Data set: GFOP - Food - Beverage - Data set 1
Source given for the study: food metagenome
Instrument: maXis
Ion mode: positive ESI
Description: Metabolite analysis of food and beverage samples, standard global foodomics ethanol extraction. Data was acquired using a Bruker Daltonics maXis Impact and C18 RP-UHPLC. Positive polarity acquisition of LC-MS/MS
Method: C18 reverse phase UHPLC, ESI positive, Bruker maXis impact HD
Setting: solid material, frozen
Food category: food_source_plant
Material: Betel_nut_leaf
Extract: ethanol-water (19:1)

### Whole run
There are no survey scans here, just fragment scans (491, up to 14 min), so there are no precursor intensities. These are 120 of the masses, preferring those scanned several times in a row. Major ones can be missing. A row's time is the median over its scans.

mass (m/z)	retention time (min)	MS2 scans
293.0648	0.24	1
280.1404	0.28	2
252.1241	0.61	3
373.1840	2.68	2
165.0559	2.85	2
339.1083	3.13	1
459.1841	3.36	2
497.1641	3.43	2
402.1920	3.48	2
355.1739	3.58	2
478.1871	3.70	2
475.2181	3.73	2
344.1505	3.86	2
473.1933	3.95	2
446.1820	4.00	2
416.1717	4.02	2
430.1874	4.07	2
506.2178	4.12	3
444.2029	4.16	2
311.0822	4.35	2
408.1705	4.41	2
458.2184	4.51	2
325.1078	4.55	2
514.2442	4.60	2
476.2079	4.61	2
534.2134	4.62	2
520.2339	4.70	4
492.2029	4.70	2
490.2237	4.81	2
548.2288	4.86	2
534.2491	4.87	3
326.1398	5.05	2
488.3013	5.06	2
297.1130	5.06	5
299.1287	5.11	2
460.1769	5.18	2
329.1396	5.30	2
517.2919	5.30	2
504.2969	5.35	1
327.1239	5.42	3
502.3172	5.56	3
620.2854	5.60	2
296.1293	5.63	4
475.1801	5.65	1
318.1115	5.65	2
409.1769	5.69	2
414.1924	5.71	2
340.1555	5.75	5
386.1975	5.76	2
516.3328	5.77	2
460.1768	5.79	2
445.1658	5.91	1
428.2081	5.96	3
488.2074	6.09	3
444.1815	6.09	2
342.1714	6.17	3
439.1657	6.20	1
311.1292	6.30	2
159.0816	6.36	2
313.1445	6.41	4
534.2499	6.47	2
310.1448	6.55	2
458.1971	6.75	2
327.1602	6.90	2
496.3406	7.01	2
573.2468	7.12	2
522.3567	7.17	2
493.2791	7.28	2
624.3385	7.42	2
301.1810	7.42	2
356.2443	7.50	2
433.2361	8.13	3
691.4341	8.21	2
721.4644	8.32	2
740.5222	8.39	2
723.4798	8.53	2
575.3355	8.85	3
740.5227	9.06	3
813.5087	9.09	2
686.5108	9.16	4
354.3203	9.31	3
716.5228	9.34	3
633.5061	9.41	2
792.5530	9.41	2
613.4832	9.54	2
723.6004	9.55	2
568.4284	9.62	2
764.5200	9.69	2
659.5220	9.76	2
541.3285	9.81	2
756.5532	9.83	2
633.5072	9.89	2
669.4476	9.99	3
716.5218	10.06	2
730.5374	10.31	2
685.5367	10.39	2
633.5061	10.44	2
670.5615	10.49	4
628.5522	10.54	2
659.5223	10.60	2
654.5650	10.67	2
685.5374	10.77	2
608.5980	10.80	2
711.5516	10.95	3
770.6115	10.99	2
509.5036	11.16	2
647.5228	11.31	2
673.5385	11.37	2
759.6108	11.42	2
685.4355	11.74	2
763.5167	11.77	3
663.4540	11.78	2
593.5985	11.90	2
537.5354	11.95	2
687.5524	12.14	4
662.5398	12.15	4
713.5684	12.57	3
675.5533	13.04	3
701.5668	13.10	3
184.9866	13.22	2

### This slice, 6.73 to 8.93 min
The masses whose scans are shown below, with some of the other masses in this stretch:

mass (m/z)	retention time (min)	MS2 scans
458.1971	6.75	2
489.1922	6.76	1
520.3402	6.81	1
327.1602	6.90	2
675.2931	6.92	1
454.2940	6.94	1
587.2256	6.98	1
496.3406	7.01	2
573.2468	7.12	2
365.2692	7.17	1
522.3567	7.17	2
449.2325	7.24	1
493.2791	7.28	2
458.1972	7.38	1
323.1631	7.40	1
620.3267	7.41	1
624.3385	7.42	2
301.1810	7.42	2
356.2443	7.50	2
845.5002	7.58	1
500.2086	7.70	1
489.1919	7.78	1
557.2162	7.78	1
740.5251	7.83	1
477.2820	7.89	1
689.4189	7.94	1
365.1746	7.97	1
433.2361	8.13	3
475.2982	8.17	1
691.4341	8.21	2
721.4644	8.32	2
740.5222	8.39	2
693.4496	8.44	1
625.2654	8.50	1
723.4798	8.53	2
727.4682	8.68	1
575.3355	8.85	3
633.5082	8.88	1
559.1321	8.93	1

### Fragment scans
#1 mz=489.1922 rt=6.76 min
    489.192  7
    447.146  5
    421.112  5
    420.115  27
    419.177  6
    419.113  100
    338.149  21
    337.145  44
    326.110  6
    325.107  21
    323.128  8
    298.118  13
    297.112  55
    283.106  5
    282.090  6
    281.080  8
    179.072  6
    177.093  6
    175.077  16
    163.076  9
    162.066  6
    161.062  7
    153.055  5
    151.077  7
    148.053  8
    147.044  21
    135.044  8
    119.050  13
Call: Tentative formulas, best first: C22H34O10P+, score 0.45; C21H33N2O9S+, score 0.09.

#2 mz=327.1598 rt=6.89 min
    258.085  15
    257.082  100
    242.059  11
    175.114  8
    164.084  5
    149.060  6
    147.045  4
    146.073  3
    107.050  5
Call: The ion is C20H23O4+.
Assigned peaks:
- 257.082 C15H13O4+ loss of C5H10
- 175.114 C12H15O+
- 149.060 C9H9O2+
- 107.050 C7H7O+

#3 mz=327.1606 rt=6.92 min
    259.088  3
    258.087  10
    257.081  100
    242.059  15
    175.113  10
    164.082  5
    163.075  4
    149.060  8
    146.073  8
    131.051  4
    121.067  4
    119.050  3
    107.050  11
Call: Ion C20H23O4+, likely [M+H]+ of C20H22O4; structure open.
Assigned peaks:
- 257.081 C15H13O4+ loss of C5H10
- 175.113 C12H15O+
- 149.060 C9H9O2+
- 107.050 C7H7O+

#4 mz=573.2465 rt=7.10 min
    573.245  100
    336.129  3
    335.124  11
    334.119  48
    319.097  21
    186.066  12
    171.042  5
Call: Best ion formula, uncertain: C32H38NaO8+.
Assigned peaks:
- 573.245 C32H38NaO8+ (precursor)
- 171.042 C9H8NaO2+

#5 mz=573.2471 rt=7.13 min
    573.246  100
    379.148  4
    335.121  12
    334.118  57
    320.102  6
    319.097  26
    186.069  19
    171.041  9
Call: Best ion formula, uncertain: C32H38NaO8+.

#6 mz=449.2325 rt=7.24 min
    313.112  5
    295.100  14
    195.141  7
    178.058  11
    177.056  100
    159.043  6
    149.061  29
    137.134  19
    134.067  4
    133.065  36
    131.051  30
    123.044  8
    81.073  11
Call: By mass alone: 137.134 C10H17+. Tentative formulas, best first: C20H37N2O7S+, score 0.21.

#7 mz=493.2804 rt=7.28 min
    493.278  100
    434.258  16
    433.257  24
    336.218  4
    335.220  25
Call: Ion C25H42NaO8+, likely [M+Na]+ of C25H42O8; structure open. Likely class: Glycerolipids.
Assigned peaks:
- 493.278 C25H42NaO8+ (precursor)
- 433.257 C23H38NaO6+ loss of C2H4O2
- 335.220 C18H32NaO4+

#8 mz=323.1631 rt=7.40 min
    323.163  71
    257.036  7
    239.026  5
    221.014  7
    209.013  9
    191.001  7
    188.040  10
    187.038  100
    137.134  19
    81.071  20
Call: Ion C19H24NaO3+, likely [M+Na]+ of C19H24O3; structure open.
Assigned peaks:
- 323.163 C19H24NaO3+ (precursor)
- 187.038 C9H8NaO3+
- 137.134 C10H17+
- 81.071 C6H9+
Possible structures for C19H24O3 [M+Na]+ (probability):
- CC12CCC(C(OC(=O)C=Cc3ccc(O)cc3)C1)C2(C)C (0.20)
- other (0.80)

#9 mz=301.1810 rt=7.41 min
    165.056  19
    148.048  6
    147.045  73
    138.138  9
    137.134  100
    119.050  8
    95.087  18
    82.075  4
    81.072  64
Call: Elutes with scan 8, and the two masses fit one molecule, C19H24O3, as [M+Na]+ there and [M+H]+ here. That would make the ion C19H25O3+.
Assigned peaks:
- 165.056 C9H9O3+
- 147.045 C9H7O2+
- 137.134 C10H17+
- 119.050 C8H7O+
- 95.087 C7H11+
- 81.072 C6H9+
Possible structures for C19H24O3 [M+H]+ (probability):
- CC1(C)C2CCC1(C)C(OC(=O)C=Cc1ccc(O)cc1)C2 (0.35)
- CC12CCC(C(OC(=O)C=Cc3ccc(O)cc3)C1)C2(C)C (0.17)
- CC12CCC(C1)C(C)(C)C2OC(=O)C=Cc1ccc(O)cc1 (0.06)
- other (0.42)

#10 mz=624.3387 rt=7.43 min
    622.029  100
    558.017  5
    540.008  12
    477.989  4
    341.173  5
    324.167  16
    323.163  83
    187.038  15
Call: Best ion formula, uncertain: C32H50NO11+. The call may need more than this one scan.

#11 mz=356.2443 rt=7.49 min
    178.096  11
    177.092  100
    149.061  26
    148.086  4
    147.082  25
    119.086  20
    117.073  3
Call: [M+NH4]+ of Piperonyl butoxide (C19H30O5); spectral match. CCCCOCCOCCOCc1cc2c(cc1CCC)OCO2.
Assigned peaks:
- 177.092 C11H13O2+
- 149.061 C9H9O2+
- 147.082 C10H11O+
- 119.086 C9H11+

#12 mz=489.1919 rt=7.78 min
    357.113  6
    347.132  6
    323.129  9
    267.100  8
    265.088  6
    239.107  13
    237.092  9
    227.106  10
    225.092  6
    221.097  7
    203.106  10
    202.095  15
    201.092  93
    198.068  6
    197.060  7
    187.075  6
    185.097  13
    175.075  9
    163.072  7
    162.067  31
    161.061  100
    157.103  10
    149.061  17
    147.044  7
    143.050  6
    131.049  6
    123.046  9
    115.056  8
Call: Best ion formula, uncertain: C29H29O7+.
Assigned peaks:
- 357.113 C23H17O4+
- 347.132 C22H19O4+
- 323.129 C20H19O4+
- 265.088 C17H13O3+
- 239.107 C16H15O2+
- 237.092 C16H13O2+
- 225.092 C15H13O2+
- 221.097 C16H13O+
- 201.092 C13H13O2+
- 185.097 C13H13O+
- 161.061 C10H9O2+
- 157.103 C12H13+
- 149.061 C9H9O2+
- 147.044 C9H7O2+
- 143.050 C10H7O+
- 131.049 C9H7O+
- 123.046 C7H7O2+
- 115.056 C9H7+

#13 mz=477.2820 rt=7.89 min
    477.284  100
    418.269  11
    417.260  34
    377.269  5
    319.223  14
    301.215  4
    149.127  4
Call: Tentative formulas, best first: C22H41N2O9+, score 0.23.

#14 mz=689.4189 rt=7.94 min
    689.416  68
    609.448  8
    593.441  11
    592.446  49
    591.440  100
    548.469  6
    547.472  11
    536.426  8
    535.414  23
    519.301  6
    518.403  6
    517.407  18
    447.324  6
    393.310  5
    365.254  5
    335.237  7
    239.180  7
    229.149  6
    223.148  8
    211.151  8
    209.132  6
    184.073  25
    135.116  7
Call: Tentatively the lipid PA 34:5 (C37H63O8P, [M+Na]+).
Assigned peaks:
- 689.416 C37H63NaO8P+ (precursor)
- 591.440 C37H60NaO4+ loss of H3PO4
- 547.472 C35H63O4+
- 211.151 C16H19+

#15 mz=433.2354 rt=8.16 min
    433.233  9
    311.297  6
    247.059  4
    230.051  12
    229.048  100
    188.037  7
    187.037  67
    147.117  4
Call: Tentative formulas, best first: C23H33N2O6+, score 0.21.

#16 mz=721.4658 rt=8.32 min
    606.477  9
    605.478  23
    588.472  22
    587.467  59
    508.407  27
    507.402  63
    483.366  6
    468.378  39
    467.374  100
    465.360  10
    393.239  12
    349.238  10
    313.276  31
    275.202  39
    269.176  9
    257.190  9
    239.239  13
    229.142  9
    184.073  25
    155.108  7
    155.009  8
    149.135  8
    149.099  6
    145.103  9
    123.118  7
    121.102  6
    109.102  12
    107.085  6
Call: By mass alone: 149.135 C11H17+, 145.103 C11H13+, 123.118 C9H15+, 109.102 C8H13+.

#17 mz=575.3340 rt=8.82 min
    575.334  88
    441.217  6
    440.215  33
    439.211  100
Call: Best ion formula, uncertain: C34H48NaO6+.
Assigned peaks:
- 575.334 C34H48NaO6+ (precursor)
- 439.211 C24H32NaO6+

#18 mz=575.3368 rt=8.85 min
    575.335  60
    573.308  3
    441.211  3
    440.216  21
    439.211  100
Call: Best ion formula, uncertain: C34H48NaO6+.
Assigned peaks:
- 575.335 C34H48NaO6+ (precursor)
- 439.211 C24H32NaO6+

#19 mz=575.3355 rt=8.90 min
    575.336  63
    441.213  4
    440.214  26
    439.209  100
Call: Best ion formula, uncertain: C34H48NaO6+.
Assigned peaks:
- 575.336 C34H48NaO6+ (precursor)
- 439.209 C24H32NaO6+

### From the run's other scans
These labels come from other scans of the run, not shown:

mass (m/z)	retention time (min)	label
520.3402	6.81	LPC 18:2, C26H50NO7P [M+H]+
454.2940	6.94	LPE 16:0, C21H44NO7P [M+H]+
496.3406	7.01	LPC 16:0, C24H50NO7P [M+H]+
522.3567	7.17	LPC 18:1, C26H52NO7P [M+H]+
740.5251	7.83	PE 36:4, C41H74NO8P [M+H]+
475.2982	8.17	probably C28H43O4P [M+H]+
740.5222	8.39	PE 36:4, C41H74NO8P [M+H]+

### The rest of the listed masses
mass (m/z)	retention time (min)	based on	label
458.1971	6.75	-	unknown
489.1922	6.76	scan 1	unknown
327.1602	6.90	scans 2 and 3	probably C20H22O4 [M+H]+
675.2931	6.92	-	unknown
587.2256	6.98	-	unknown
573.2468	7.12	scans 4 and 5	tentatively C32H38NaO8+
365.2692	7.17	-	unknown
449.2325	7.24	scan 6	unknown
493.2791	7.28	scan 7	probably C25H42O8 [M+Na]+
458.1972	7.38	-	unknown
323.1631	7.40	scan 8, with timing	probably [M+Na]+ of the molecule that gives 301.1810 (C19H24O3)
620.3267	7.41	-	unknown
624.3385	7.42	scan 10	tentatively C32H50NO11+
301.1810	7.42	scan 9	probably C19H24O3 [M+H]+
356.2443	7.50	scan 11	putatively Piperonyl butoxide, C19H30O5 [M+NH4]+
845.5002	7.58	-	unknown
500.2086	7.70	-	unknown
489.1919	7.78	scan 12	tentatively C29H29O7+
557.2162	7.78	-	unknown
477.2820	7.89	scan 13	unknown
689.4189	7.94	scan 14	tentatively PA 34:5, C37H63O8P [M+Na]+
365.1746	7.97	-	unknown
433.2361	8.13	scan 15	unknown
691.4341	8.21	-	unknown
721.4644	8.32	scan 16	unknown
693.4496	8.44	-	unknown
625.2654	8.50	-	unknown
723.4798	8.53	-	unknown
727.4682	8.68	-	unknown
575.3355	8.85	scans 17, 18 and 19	tentatively C34H48NaO6+
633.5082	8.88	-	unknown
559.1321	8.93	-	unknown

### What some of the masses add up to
- At 7.42 min, 2 masses probably come from one molecule, C19H24O3: 301.1810 [M+H]+ and 323.1631 [M+Na]+.